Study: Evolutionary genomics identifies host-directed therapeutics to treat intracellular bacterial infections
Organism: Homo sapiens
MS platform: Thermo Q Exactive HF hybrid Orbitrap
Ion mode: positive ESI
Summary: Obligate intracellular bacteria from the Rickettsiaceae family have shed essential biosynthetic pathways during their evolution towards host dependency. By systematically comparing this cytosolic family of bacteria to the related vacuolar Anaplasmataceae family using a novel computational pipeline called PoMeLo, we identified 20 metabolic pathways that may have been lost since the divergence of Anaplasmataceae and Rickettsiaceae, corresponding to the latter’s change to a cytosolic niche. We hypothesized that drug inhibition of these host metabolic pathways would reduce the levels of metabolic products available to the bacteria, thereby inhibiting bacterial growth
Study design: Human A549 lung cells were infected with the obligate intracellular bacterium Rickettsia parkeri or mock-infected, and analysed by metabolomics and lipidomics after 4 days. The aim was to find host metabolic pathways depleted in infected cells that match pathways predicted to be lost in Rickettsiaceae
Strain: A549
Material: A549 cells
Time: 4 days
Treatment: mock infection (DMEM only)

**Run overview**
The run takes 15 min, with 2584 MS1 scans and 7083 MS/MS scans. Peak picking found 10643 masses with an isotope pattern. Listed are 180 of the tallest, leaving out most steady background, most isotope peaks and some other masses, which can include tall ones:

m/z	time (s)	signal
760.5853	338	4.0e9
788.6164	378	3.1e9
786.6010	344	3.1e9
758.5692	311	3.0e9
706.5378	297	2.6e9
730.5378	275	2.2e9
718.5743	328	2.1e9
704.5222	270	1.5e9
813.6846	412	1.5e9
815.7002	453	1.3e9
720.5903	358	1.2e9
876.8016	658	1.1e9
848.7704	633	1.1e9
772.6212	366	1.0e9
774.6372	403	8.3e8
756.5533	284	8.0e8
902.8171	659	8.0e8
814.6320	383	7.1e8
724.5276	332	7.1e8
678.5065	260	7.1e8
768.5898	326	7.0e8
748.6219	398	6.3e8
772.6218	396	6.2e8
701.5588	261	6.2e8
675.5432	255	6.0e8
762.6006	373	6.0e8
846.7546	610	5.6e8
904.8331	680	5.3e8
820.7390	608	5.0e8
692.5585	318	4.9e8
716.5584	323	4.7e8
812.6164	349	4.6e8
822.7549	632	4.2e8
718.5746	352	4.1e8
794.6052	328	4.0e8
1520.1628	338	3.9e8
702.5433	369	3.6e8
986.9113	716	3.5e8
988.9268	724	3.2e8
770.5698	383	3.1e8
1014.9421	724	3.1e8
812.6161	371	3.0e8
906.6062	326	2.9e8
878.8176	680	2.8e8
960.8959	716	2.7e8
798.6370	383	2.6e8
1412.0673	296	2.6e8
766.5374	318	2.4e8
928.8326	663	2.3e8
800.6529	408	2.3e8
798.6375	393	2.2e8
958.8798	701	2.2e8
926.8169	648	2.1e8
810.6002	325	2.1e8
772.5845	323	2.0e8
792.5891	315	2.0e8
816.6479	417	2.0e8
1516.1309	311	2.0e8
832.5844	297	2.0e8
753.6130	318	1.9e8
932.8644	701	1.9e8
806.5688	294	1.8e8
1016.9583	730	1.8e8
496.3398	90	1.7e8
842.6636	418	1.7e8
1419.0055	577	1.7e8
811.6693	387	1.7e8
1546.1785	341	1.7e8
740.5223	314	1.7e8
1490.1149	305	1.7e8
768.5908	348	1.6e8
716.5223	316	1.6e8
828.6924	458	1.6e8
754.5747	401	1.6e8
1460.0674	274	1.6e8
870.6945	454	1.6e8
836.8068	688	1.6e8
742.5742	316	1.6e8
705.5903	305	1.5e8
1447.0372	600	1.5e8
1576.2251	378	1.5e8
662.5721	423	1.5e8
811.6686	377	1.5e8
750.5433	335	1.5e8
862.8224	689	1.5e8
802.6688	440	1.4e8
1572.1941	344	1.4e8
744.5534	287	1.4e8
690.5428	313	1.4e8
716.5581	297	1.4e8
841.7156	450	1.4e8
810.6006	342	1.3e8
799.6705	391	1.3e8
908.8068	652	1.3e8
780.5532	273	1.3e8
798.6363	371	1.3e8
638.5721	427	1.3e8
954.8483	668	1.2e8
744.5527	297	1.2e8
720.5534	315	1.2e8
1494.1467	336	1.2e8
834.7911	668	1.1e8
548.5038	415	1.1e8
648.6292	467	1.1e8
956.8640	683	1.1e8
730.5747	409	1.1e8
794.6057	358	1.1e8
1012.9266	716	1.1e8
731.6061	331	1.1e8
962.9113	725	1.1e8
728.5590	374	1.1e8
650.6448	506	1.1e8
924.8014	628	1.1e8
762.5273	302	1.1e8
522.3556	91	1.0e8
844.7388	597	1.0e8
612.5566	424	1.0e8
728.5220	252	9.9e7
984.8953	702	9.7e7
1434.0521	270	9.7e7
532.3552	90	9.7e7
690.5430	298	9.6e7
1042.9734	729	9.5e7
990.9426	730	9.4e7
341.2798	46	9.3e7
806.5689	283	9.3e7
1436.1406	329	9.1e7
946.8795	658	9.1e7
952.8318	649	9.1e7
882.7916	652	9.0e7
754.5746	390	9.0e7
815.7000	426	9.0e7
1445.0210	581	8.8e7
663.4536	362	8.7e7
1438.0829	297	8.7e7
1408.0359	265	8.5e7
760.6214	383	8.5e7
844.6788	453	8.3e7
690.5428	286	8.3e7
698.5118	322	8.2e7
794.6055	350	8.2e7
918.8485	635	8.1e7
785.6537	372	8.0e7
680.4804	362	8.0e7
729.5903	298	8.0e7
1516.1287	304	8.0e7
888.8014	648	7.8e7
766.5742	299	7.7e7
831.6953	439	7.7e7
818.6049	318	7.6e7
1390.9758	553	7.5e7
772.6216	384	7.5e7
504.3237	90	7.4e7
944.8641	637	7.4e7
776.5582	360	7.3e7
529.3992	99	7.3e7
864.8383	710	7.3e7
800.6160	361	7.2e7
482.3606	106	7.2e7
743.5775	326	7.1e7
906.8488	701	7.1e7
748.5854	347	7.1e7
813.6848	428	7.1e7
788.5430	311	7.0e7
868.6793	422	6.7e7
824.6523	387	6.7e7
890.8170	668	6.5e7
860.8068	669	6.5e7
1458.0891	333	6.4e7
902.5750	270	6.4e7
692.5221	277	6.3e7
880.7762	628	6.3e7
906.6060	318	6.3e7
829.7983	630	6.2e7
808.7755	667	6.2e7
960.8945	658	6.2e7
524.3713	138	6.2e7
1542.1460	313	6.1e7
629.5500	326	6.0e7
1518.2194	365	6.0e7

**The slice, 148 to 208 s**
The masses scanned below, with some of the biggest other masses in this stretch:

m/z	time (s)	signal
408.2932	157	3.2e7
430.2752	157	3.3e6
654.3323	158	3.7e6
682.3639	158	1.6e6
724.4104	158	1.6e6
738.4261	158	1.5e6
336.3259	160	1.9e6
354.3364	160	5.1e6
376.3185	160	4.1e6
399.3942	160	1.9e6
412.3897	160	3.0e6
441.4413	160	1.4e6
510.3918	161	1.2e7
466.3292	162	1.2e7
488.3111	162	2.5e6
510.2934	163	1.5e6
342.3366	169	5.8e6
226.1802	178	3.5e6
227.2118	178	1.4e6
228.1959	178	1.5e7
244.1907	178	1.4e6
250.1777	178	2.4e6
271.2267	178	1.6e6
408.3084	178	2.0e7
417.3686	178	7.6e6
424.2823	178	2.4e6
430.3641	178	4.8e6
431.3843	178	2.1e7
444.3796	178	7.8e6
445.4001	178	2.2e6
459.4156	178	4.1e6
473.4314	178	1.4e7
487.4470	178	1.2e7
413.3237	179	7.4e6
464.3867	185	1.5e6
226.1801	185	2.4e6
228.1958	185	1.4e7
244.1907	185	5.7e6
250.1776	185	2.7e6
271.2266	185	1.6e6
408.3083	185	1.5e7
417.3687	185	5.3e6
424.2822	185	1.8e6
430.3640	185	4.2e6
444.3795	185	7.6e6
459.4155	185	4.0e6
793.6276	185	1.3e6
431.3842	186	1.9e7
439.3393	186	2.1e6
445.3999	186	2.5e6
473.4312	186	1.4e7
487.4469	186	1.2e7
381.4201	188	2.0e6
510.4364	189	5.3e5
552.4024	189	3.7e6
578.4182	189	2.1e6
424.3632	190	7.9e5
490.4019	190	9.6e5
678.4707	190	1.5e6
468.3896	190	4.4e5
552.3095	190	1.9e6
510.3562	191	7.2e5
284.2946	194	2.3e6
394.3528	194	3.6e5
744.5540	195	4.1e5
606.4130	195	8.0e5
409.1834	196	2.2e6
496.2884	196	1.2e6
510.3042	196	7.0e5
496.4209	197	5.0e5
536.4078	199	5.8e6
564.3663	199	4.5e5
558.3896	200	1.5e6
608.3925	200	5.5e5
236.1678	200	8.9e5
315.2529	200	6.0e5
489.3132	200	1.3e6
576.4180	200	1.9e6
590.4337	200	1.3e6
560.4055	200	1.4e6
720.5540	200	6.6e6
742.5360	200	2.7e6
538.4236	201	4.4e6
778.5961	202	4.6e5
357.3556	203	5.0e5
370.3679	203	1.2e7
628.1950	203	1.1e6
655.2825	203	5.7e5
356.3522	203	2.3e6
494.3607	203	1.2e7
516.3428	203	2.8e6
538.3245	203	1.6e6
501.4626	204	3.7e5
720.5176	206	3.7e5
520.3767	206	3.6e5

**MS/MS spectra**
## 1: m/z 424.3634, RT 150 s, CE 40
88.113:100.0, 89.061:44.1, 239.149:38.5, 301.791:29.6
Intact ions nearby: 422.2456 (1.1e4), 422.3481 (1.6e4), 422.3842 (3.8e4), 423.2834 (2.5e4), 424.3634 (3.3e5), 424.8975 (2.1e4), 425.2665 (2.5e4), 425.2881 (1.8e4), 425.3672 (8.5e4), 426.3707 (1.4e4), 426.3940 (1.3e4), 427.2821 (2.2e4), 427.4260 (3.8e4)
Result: Ion formula probably C22H50NO6+.
Peak formulas, by exact mass:
  m/z 239.149 C10H23O6+ (C12H27N lost)

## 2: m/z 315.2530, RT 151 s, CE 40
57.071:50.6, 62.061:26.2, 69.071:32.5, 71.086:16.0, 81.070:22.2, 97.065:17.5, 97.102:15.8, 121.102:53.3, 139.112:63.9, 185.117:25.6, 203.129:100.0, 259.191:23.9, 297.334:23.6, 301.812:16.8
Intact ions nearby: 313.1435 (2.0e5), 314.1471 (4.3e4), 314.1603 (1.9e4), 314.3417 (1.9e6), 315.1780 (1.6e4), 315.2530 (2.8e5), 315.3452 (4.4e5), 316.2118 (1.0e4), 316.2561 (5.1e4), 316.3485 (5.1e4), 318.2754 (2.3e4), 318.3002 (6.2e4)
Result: Ion C18H35O4+, likely [M+H]+ of C18H34O4; structure open. The spectrum may be mixed.
Chance of each structure for C18H34O4 [M+H]+:
  0.26 Dibutyl sebacate, CCCCOC(=O)CCCCCCCCC(=O)OCCCC
  0.05 bis(2-methylpropyl) decanedioate, CC(C)COC(=O)CCCCCCCCC(=O)OCC(C)C
  0.04 10-octoxy-10-oxodecanoic acid, CCCCCCCCOC(=O)CCCCCCCCC(=O)O
  0.65 other
Peak formulas, by exact mass:
  m/z 259.191 C14H27O4+ (C4H8 lost)
  m/z 203.129 C10H19O4+ (C8H16 lost)
  m/z 139.112 C9H15O+ (C9H20O3 lost)
  m/z 121.102 C9H13+
  m/z 97.102 C7H13+
  m/z 97.065 C6H9O+
  m/z 81.070 C6H9+
  m/z 71.086 C5H11+
  m/z 69.071 C5H9+
  m/z 57.071 C4H9+

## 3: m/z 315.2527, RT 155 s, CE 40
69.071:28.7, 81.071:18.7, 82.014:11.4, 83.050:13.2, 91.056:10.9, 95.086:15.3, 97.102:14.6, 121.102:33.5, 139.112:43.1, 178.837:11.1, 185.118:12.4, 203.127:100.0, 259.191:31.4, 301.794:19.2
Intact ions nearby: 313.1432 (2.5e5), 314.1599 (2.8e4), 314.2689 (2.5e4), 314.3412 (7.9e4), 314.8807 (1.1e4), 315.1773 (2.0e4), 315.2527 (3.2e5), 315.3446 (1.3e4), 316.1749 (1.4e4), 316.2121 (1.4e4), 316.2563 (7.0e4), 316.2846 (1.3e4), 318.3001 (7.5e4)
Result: [M+H]+ of C18H34O4; best candidate, uncertain: Dibutyl sebacate, CCCCOC(=O)CCCCCCCCC(=O)OCCCC.
Chance of each structure for C18H34O4 [M+H]+:
  0.66 Dibutyl sebacate, CCCCOC(=O)CCCCCCCCC(=O)OCCCC
  0.04 1-O-butyl 10-O-(2-methylpropyl) decanedioate, CCCCOC(=O)CCCCCCCCC(=O)OCC(C)C
  0.30 other
Peak formulas, by exact mass:
  m/z 259.191 C14H27O4+ (C4H8 lost)
  m/z 185.118 C10H17O3+ (C8H18O lost)
  m/z 139.112 C9H15O+ (C9H20O3 lost)
  m/z 121.102 C9H13+
  m/z 97.102 C7H13+
  m/z 95.086 C7H11+
  m/z 83.050 C5H7O+
  m/z 81.071 C6H9+
  m/z 69.071 C5H9+

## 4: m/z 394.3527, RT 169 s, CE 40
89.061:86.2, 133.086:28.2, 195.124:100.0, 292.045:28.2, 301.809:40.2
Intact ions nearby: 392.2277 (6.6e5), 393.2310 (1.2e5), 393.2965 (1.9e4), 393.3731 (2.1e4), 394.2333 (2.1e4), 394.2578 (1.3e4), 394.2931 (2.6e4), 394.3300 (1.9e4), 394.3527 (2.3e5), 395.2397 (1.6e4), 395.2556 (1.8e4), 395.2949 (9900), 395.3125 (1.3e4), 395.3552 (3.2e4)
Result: Tentatively 2-[2-[2-(2-tridecoxyethoxy)ethoxy]ethoxy]ethanol, CCCCCCCCCCCCCOCCOCCOCCOCCO or a related isomer (C21H44O5, [M+NH4]+). Likely class: Organooxygen compounds.
Chance of each structure for C21H44O5 [M+NH4]+:
  0.35 2-[2-[2-(2-tridecoxyethoxy)ethoxy]ethoxy]ethanol, CCCCCCCCCCCCCOCCOCCOCCOCCO
  0.04 2-[2-[2-[2-(11-methyldodecoxy)ethoxy]ethoxy]ethoxy]ethanol, CC(C)CCCCCCCCCCOCCOCCOCCOCCO
  0.61 other
Peak formulas, by exact mass:
  m/z 195.124 C8H19O5+ (C13H29N lost)

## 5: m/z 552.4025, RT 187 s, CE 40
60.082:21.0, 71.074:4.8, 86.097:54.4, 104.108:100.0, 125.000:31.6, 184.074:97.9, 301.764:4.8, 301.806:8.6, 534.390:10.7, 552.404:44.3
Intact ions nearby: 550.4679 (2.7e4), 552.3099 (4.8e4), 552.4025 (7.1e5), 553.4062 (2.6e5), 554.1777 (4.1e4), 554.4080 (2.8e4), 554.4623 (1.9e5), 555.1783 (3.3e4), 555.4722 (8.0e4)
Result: Lipid: LPC 20:0 (C28H58NO7P, [M+H]+).
Peak formulas, by exact mass:
  m/z 552.404 precursor
  m/z 184.074 C5H15NO4P+
  m/z 125.000 C2H6O4P+
  m/z 104.108 C5H14NO+
  m/z 86.097 C5H12N+
  m/z 60.082 C3H10N+

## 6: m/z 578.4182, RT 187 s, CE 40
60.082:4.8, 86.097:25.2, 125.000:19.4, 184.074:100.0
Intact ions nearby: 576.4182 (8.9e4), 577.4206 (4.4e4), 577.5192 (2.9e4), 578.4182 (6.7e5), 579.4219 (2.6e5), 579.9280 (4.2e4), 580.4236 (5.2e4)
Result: lysophosphatidylcholine; LPC 22:1; C30H60NO7P; [M+H]+.
Peak formulas, by exact mass:
  m/z 184.074 C5H15NO4P+
  m/z 125.000 C2H6O4P+
  m/z 86.097 C5H12N+
  m/z 60.082 C3H10N+

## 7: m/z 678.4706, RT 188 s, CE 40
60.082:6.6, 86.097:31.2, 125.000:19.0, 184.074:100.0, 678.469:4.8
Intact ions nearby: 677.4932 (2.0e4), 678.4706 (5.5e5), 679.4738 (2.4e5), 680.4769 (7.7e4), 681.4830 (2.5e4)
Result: Ion formula C35H69NO9P+; adduct and structure open.
Peak formulas, by exact mass:
  m/z 678.469 precursor
  m/z 184.074 C5H15NO4P+
  m/z 125.000 C2H6O4P+
  m/z 86.097 C5H12N+
  m/z 60.082 C3H10N+

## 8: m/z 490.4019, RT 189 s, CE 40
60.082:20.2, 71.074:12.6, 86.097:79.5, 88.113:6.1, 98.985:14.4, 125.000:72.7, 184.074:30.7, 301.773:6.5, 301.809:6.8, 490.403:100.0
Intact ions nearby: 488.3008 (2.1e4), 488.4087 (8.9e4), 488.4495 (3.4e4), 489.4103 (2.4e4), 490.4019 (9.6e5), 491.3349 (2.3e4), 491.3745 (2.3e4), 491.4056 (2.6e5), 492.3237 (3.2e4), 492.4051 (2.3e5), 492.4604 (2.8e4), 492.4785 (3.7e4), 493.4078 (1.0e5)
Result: Ion formula C27H57NO4P+; adduct and structure open.
Chance of each structure for C27H56NO4P [M+H]+:
  0.16 [(Z)-docos-13-enyl] 2-(trimethylazaniumyl)ethyl phosphate, CCCCCCCCC=CCCCCCCCCCCCCOP(=O)([O-])OCC[N+](C)(C)C
  0.84 other
Peak formulas, by exact mass:
  m/z 490.403 precursor
  m/z 184.074 C5H15NO4P+
  m/z 125.000 C2H6O4P+
  m/z 98.985 H4O4P+
  m/z 88.113 C5H14N+
  m/z 86.097 C5H12N+
  m/z 60.082 C3H10N+

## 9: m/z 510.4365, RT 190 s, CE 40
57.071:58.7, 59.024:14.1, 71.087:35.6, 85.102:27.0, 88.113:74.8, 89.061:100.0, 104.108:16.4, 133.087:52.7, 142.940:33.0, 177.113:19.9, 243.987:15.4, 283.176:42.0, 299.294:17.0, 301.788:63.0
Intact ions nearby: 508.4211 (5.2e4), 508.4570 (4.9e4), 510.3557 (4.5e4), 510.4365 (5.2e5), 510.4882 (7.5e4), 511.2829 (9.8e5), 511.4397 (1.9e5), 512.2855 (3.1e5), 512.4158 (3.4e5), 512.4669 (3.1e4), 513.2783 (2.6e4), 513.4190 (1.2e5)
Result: Ion formula C27H60NO7+; adduct and structure open.
Peak formulas, by exact mass:
  m/z 283.176 C12H27O7+
  m/z 85.102 C6H13+
  m/z 71.087 C5H11+
  m/z 57.071 C4H9+

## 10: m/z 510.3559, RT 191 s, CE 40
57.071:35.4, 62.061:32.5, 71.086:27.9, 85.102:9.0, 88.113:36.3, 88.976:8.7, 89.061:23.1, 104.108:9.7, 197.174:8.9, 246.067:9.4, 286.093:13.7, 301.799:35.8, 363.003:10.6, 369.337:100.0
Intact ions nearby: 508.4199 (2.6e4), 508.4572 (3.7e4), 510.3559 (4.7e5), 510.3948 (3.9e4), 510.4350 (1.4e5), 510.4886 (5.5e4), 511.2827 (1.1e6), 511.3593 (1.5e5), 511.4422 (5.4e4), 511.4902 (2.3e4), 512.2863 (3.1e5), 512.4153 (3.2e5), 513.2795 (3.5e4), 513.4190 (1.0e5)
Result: Lipid: LPE 20:0 (C25H52NO7P, [M+H]+).
Peak formulas, by exact mass:
  m/z 88.113 C5H14N+
  m/z 85.102 C6H13+
  m/z 71.086 C5H11+
  m/z 62.061 C2H8NO+
  m/z 57.071 C4H9+

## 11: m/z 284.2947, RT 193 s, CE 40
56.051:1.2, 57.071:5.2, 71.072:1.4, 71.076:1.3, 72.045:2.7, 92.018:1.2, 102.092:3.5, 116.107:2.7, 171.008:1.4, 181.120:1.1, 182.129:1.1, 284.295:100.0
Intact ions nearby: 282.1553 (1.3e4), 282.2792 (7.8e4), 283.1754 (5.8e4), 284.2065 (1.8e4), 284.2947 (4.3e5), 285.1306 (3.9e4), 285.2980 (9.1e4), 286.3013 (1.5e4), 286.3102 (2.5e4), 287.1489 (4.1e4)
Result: Ion formula C18H38NO+; adduct and structure open.
Chance of each structure for C18H37NO [M+H]+:
  0.43 N,N-dimethylhexadecanamide, CCCCCCCCCCCCCCCC(=O)N(C)C
  0.57 other
Peak formulas, by exact mass:
  m/z 284.295 precursor
  m/z 116.107 C6H14NO+ (C12H24 lost)
  m/z 102.092 C5H12NO+ (C13H26 lost)
  m/z 72.045 C3H6NO+
  m/z 57.071 C4H9+

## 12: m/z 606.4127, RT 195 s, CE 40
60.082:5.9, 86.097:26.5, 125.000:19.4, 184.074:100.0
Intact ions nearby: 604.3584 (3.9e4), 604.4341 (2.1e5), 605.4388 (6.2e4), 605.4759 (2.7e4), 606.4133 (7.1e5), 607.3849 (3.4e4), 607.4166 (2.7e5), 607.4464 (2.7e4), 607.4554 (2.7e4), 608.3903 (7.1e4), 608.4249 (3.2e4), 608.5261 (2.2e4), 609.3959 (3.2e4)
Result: Ion C31H61NO8P+, likely [M+H]+ of C31H60NO8P; structure open. Likely class: Glycerophospholipids.
Peak formulas, by exact mass:
  m/z 184.074 C5H15NO4P+
  m/z 125.000 C2H6O4P+
  m/z 86.097 C5H12N+
  m/z 60.082 C3H10N+

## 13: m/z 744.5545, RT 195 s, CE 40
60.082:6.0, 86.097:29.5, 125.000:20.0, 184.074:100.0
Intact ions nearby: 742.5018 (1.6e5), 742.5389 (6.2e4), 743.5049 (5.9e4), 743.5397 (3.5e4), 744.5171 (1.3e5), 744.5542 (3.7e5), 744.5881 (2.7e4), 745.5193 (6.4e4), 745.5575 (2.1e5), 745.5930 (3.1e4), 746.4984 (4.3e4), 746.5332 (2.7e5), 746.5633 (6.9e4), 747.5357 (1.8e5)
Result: Ion formula C41H79NO8P+; adduct and structure open.
Peak formulas, by exact mass:
  m/z 184.074 C5H15NO4P+
  m/z 125.000 C2H6O4P+
  m/z 86.097 C5H12N+
  m/z 60.082 C3H10N+

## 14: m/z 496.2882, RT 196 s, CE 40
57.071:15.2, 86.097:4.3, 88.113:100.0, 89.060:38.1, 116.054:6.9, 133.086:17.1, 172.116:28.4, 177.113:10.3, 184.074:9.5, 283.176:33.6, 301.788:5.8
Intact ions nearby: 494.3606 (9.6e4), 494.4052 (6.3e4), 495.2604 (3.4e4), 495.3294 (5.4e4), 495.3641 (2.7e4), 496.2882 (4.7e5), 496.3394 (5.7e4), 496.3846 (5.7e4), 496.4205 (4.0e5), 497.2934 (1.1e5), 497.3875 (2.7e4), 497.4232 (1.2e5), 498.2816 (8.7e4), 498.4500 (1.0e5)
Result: Ranked ion formulas (unconfirmed): C24H43NNaO8+ 0.22. By mass alone: 89.060 C4H9O2+, 88.113 C5H14N+. The spectrum may be mixed.

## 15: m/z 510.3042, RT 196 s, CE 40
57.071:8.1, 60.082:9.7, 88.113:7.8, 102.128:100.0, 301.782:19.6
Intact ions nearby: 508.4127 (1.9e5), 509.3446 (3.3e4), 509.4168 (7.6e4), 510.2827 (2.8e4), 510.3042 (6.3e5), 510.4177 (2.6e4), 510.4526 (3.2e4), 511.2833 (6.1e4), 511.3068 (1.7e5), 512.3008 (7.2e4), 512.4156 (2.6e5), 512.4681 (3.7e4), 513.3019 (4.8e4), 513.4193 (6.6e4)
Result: By mass alone: 102.128 C6H16N+, 88.113 C5H14N+.

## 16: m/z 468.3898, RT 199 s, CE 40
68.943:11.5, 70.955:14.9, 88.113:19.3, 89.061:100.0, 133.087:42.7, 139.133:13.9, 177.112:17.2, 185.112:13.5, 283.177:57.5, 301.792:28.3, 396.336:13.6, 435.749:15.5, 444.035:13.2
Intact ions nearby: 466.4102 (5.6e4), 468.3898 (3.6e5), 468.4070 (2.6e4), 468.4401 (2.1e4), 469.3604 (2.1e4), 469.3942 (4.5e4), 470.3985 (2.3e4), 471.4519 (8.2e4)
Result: Ion C24H54NO7+, likely [M+NH4]+ of C24H50O7; structure open.
Chance of each structure for C24H50O7 [M+NH4]+:
  0.14 Hexaethylene glycol monododecyl ether, CCCCCCCCCCCCOCCOCCOCCOCCOCCOCCO
  0.10 CCCCCCCCCCC(C)OCCOCCOCCOCCOCCOCCO (in silico)
  0.05 CC(C)CC(C)CC(CC(C)C)OCCOCCOCCOCCOCCOCCO
  0.71 other
Peak formulas, by exact mass:
  m/z 283.177 C12H27O7+ (C12H27N lost)

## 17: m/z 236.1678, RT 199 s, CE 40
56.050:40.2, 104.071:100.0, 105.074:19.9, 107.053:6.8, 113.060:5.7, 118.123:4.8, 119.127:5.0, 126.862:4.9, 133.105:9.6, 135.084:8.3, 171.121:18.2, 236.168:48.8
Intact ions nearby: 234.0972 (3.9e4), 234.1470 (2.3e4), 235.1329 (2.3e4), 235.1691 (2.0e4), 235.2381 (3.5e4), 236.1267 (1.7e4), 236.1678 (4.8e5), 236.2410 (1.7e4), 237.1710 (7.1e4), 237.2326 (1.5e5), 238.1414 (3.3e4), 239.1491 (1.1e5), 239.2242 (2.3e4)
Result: By mass alone: 104.071 C4H10NO2+.

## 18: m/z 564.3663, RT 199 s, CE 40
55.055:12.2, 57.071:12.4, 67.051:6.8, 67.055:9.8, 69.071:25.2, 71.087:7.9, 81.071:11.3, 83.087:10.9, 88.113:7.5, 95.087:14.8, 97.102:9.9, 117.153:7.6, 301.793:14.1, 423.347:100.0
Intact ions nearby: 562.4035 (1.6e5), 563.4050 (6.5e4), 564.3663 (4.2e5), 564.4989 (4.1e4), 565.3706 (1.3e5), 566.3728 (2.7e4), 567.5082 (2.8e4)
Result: Ion formula C28H55NO8P+; adduct and structure open.

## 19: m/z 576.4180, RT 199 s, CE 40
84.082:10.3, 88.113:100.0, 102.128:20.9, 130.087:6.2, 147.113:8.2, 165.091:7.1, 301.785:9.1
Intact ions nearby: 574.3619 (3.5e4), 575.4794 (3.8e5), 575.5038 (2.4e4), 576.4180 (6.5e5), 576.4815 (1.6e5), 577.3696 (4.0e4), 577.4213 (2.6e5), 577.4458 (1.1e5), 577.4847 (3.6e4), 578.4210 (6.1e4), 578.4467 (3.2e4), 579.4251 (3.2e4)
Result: By mass alone: 130.087 C6H12NO2+, 102.128 C6H16N+, 88.113 C5H14N+, 84.082 C5H10N+.

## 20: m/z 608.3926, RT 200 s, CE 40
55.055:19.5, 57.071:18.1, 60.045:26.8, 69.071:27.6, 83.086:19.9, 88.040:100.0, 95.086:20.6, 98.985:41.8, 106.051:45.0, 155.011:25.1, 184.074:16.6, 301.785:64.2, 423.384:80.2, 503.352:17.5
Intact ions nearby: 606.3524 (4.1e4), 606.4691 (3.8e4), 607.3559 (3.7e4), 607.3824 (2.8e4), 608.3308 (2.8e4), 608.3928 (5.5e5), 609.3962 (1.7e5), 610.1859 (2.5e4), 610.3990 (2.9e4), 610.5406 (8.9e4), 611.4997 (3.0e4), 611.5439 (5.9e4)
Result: A weak lead: LPS 24:1, C30H58NO9P, [M+H]+.
Peak formulas, by exact mass:
  m/z 503.352 C27H52O6P+ (C3H7NO3 lost)
  m/z 184.074 C5H15NO4P+
  m/z 155.011 C3H8O5P+
  m/z 106.051 C3H8NO3+
  m/z 98.985 H4O4P+
  m/z 95.086 C7H11+
  m/z 88.040 C3H6NO2+
  m/z 83.086 C6H11+
  m/z 69.071 C5H9+
  m/z 60.045 C2H6NO+
  m/z 57.071 C4H9+
  m/z 55.055 C4H7+

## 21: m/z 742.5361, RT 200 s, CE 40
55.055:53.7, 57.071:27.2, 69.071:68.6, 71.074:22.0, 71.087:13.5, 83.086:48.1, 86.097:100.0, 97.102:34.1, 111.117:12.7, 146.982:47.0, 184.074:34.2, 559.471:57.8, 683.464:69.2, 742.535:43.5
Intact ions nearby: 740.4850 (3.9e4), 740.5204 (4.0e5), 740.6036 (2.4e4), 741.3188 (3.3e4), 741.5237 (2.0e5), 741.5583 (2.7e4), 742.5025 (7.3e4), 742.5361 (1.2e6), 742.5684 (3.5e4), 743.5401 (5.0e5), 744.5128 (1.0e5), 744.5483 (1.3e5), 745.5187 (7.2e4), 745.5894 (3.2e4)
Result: Probably PC 31:0, C39H78NO8P, as [M+Na]+.
Peak formulas, by exact mass:
  m/z 742.535 precursor
  m/z 146.982 C2H5NaO4P+
  m/z 111.117 C8H15+
  m/z 97.102 C7H13+
  m/z 86.097 C5H12N+
  m/z 83.086 C6H11+
  m/z 71.087 C5H11+
  m/z 69.071 C5H9+
  m/z 57.071 C4H9+
  m/z 55.055 C4H7+

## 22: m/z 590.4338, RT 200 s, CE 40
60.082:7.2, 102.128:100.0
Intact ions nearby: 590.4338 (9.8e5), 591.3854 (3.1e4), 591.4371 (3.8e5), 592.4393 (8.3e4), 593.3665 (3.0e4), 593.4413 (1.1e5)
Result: Ranked ion formulas (unconfirmed): C35H61NO4P+ 0.18. By mass alone: 102.128 C6H16N+.

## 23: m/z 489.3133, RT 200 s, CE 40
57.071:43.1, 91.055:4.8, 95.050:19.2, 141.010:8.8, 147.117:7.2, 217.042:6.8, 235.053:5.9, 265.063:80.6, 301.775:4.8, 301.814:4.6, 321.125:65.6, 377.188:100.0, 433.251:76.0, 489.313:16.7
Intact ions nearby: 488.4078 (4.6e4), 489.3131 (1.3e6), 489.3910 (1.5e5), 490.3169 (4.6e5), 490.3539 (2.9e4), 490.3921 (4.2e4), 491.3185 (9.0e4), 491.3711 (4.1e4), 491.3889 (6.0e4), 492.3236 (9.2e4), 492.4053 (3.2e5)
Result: Ion C29H46O4P+, likely [M+H]+ of C29H45O4P; structure open.

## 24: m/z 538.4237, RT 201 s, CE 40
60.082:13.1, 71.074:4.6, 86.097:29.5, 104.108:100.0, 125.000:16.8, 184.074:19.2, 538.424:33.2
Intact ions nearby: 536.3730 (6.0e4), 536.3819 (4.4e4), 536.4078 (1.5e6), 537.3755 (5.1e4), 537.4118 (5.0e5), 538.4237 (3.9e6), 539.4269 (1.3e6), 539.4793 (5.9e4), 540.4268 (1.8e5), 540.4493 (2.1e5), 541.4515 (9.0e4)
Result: Ion C28H61NO6P+, likely [M+H]+ of C28H60NO6P; structure open.
Peak formulas, by exact mass:
  m/z 538.424 precursor
  m/z 184.074 C5H15NO4P+
  m/z 125.000 C2H6O4P+
  m/z 104.108 C5H14NO+
  m/z 86.097 C5H12N+
  m/z 60.082 C3H10N+

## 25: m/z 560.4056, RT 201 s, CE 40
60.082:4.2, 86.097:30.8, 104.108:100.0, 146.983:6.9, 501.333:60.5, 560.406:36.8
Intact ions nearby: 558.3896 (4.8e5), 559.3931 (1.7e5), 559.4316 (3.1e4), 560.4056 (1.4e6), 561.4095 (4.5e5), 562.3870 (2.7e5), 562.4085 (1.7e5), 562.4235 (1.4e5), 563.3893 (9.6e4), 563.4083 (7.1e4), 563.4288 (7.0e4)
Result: Appears at about the same time as scan 24, and the two masses fit one molecule, C28H60NO6P, as [M+H]+ there and [M+Na]+ here. Probably LPC O-20:0, C28H60NO6P, as [M+Na]+.
Peak formulas, by exact mass:
  m/z 560.406 precursor
  m/z 501.333 C25H51NaO6P+ (C3H9N lost)
  m/z 146.983 C2H5NaO4P+
  m/z 104.108 C5H14NO+
  m/z 86.097 C5H12N+
  m/z 60.082 C3H10N+

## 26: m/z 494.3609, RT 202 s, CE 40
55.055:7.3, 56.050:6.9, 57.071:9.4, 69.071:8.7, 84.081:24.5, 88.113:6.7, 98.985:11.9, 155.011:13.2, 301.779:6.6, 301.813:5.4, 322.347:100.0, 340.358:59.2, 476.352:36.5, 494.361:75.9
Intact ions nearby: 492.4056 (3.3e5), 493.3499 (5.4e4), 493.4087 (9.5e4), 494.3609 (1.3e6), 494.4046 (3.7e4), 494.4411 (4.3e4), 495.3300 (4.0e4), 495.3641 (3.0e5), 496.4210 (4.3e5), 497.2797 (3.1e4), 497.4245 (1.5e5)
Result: Ion formula C25H53NO6P+; adduct and structure open.

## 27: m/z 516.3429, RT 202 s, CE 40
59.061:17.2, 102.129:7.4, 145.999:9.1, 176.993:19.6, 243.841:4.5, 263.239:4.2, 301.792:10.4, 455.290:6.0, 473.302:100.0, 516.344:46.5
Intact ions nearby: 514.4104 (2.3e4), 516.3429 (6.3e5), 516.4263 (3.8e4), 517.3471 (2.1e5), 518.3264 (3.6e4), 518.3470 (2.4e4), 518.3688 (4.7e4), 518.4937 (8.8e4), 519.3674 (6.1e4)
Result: Appears at about the same time as scan 26, and the two masses fit one molecule, C25H52NO6P, as [M+H]+ there and [M+Na]+ here. Probably LPE O-20:1, C25H52NO6P, as [M+Na]+.
Peak formulas, by exact mass:
  m/z 516.344 precursor
  m/z 473.302 C23H47NaO6P+ (C2H5N lost)
  m/z 263.239 C18H31O+
  m/z 176.993 C3H7NaO5P+
  m/z 145.999 C2H6NNaO3P+
  m/z 102.129 C6H16N+

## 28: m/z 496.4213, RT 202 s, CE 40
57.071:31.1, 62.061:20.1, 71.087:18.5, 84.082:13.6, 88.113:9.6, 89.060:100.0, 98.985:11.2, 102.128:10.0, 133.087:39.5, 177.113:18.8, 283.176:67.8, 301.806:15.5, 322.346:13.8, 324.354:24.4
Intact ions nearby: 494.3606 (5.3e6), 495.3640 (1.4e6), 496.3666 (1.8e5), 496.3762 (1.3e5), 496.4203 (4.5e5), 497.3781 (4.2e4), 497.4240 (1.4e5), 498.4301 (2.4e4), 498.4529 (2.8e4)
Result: Ion formula probably C26H58NO7+.
Peak formulas, by exact mass:
  m/z 71.087 C5H11+
  m/z 57.071 C4H9+

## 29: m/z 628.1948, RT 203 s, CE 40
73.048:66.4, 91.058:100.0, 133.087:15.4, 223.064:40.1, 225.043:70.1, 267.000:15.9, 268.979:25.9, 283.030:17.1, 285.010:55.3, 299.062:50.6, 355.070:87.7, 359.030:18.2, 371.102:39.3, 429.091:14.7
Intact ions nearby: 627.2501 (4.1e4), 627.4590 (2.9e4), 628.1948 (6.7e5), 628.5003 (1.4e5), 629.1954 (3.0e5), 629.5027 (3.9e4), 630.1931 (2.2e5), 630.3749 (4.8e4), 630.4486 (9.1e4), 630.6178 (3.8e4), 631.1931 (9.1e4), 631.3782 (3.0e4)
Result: Reads as siloxane background ion.

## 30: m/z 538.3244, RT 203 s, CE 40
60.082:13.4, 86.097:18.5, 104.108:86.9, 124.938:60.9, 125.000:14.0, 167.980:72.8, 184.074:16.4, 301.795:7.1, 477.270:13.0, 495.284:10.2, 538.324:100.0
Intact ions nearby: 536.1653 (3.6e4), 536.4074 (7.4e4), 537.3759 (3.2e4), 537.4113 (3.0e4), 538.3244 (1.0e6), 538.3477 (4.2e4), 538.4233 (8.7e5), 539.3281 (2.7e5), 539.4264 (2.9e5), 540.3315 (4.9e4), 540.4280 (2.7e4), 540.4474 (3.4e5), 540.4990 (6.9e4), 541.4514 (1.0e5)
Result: Elutes with scan 27, and the two masses fit one molecule, C25H52NO6P, as [M+Na]+ there and [M+2Na-H]+ here. Going by this scan only: By mass alone: 104.108 C5H14NO+, 86.097 C5H12N+.

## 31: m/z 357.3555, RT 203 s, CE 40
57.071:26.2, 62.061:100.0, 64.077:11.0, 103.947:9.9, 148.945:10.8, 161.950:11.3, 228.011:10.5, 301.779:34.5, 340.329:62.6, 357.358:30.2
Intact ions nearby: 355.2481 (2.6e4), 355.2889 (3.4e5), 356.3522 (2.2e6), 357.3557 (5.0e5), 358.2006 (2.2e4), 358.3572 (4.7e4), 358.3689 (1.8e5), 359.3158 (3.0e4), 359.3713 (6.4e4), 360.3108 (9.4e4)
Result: Ion formula C22H46NO2+; adduct and structure open. What was isolated is the M+1 isotope of that ion.

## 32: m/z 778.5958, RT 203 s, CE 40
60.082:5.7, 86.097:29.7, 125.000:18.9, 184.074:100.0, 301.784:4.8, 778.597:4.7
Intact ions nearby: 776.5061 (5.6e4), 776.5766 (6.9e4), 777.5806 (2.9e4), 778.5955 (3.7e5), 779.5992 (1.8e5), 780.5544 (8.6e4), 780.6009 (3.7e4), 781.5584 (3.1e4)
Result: Ion C42H85NO9P+, likely [M]+ of C42H85NO9P; structure open.
Peak formulas, by exact mass:
  m/z 778.597 precursor
  m/z 184.074 C5H15NO4P+
  m/z 125.000 C2H6O4P+
  m/z 86.097 C5H12N+
  m/z 60.082 C3H10N+

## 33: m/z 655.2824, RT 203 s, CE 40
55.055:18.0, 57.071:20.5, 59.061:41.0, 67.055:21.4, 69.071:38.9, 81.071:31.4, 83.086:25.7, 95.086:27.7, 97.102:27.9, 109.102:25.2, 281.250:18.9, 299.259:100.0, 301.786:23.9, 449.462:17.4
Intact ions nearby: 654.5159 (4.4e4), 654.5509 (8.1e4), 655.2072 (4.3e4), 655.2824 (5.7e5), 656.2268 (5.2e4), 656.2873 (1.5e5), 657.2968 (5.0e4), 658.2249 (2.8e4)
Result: By mass alone: 109.102 C8H13+, 97.102 C7H13+, 95.086 C7H11+, 83.086 C6H11+, 81.071 C6H9+.

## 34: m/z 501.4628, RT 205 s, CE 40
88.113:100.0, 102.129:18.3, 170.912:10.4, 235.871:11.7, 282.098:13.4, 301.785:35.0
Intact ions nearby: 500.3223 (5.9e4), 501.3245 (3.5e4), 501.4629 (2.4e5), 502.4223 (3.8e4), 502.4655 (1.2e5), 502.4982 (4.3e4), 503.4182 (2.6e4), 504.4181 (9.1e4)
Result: By mass alone: 102.129 C6H16N+, 88.113 C5H14N+.

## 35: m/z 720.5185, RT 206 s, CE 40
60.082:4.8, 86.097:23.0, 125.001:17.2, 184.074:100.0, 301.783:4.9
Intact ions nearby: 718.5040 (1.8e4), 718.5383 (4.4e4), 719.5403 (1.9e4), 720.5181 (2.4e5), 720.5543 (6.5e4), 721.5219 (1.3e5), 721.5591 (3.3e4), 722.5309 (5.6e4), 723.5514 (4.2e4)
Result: A weak lead: PC 30:1;O, C38H75NO9P, [M]+.
Peak formulas, by exact mass:
  m/z 184.074 C5H15NO4P+
  m/z 125.001 C2H6O4P+
  m/z 86.097 C5H12N+
  m/z 60.082 C3H10N+

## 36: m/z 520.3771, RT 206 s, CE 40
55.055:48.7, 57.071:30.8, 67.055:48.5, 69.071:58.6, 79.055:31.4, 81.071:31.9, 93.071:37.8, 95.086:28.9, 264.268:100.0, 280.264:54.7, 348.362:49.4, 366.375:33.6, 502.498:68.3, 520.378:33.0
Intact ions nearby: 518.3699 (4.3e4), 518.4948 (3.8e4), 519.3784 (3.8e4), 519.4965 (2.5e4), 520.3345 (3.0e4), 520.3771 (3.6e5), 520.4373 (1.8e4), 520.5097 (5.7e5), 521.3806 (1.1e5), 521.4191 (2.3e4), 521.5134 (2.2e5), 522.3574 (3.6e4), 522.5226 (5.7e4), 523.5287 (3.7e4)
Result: By mass alone: 95.086 C7H11+, 93.071 C7H9+, 81.071 C6H9+, 69.071 C5H9+. The spectrum may be mixed.

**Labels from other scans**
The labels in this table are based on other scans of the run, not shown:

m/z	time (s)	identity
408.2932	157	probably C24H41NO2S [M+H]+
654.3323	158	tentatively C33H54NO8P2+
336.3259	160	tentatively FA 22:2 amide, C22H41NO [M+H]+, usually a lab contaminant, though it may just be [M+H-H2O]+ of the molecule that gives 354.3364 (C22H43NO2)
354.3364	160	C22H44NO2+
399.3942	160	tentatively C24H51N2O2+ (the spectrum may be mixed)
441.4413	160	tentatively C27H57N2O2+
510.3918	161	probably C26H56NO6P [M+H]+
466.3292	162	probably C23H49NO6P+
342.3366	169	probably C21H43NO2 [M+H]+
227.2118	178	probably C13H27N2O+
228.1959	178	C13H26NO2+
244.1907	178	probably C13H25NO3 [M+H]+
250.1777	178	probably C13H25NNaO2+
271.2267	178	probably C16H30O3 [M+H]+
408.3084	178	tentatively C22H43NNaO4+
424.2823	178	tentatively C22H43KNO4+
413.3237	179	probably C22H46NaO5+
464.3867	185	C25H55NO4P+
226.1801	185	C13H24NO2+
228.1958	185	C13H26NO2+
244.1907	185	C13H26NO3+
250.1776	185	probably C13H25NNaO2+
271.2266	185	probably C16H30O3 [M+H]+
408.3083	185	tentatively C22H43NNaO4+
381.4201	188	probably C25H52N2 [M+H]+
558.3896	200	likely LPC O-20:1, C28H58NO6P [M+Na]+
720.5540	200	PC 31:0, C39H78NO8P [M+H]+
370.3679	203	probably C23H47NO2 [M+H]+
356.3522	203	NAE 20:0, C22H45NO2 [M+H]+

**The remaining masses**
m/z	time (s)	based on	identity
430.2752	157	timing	probably [M+Na]+ of the molecule that gives 408.2932 (C24H41NO2S)
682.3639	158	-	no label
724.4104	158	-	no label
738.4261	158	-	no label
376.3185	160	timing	probably [M+Na]+ of the molecule that gives 354.3364 (C22H43NO2)
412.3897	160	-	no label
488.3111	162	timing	probably [M+Na]+ of the molecule that gives 466.3292 (C23H48NO6P)
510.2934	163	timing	probably [M+2Na-H]+ of the molecule that gives 466.3292 (C23H48NO6P)
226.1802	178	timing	probably [M+H-H2O]+ of the molecule that gives 244.1907 (C13H25NO3)
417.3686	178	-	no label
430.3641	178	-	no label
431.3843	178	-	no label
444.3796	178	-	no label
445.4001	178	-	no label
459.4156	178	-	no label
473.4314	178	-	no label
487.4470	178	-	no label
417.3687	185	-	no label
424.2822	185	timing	probably [M+K]+ of the molecule that gives 408.3083 (tentatively C22H43NO4)
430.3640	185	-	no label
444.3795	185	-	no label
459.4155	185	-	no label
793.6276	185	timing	probably [2M+Na]+ of the molecule that gives 408.3083 (tentatively C22H43NO4)
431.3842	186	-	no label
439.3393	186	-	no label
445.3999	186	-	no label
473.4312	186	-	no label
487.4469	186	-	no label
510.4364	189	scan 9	C27H60NO7+
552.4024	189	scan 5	LPC 20:0, C28H58NO7P [M+H]+
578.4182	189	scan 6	LPC 22:1, C30H60NO7P [M+H]+
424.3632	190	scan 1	tentatively C22H50NO6+
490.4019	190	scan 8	C27H57NO4P+
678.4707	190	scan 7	C35H69NO9P+
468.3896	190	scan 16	probably C24H50O7 [M+NH4]+
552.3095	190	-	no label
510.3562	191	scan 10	LPE 20:0, C25H52NO7P [M+H]+
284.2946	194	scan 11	C18H38NO+
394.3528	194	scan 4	tentatively 2-[2-[2-(2-tridecoxyethoxy)ethoxy]ethoxy]ethanol or an isomer, C21H44O5 [M+NH4]+, usually a lab contaminant
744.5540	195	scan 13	C41H79NO8P+
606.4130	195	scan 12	probably C31H60NO8P [M+H]+
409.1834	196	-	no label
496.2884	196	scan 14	no label
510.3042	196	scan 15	no label
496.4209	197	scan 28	tentatively C26H58NO7+
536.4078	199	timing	probably [M+H]+ of the molecule that gives 558.3896 (likely LPC O-20:1)
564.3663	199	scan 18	probably C28H55NO8P+
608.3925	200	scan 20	tentatively LPS 24:1, C30H58NO9P [M+H]+
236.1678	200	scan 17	no label
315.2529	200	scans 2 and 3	tentatively Dibutyl sebacate, C18H34O4 [M+H]+, usually a lab contaminant
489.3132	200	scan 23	probably C29H45O4P [M+H]+
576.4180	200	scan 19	no label
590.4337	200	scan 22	no label
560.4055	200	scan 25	likely LPC O-20:0, C28H60NO6P [M+Na]+
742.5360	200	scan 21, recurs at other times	likely PC 31:0, C39H78NO8P [M+Na]+ (perhaps background, or a peak's tail)
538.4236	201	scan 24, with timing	probably [M+H]+ of the molecule that gives 560.4055 (likely LPC O-20:0)
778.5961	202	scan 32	probably C42H85NO9P [M]+
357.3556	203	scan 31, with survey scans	probably an isotope peak of 356.3522
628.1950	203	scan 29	probably a siloxane background ion
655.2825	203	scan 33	no label
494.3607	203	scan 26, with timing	probably [M+H]+ of the molecule that gives 516.3428 (likely LPE O-20:1)
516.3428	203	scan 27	likely LPE O-20:1, C25H52NO6P [M+Na]+
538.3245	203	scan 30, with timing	probably [M+2Na-H]+ of the molecule that gives 516.3428 (likely LPE O-20:1)
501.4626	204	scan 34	no label
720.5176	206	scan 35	tentatively PC 30:1;O, C38H75NO9P [M]+
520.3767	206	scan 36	no label

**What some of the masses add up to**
- At 157 s, 2 masses probably come from one molecule, C24H41NO2S: 408.2932 [M+H]+ and 430.2752 [M+Na]+.
- At 160 s, 2 masses probably come from one molecule, C22H43NO2: 354.3364 [M+H]+ and 376.3185 [M+Na]+.
- At 162 s, 3 masses probably come from one molecule, C23H48NO6P: 466.3292 [M+H]+, 488.3111 [M+Na]+ and 510.2934 [M+2Na-H]+.
- At 178 s, 2 masses probably come from one molecule, C13H25NO3: 244.1907 [M+H]+ and 226.1802 [M+H-H2O]+.
- At 185 s, 3 masses probably come from one molecule, C22H43NO4: 408.3083 [M+Na]+, 424.2822 [M+K]+ and 793.6276 [2M+Na]+.
- At 200 s, 2 masses probably come from one molecule, likely LPC O-20:1 (C28H58NO6P): 558.3896 [M+Na]+ and 536.4078 [M+H]+.
- At 200 s, 2 masses probably come from one molecule, likely LPC O-20:0 (C28H60NO6P): 560.4055 [M+Na]+ and 538.4236 [M+H]+.
- At 203 s, 3 masses probably come from one molecule, likely LPE O-20:1 (C25H52NO6P): 516.3428 [M+Na]+, 494.3607 [M+H]+ and 538.3245 [M+2Na-H]+.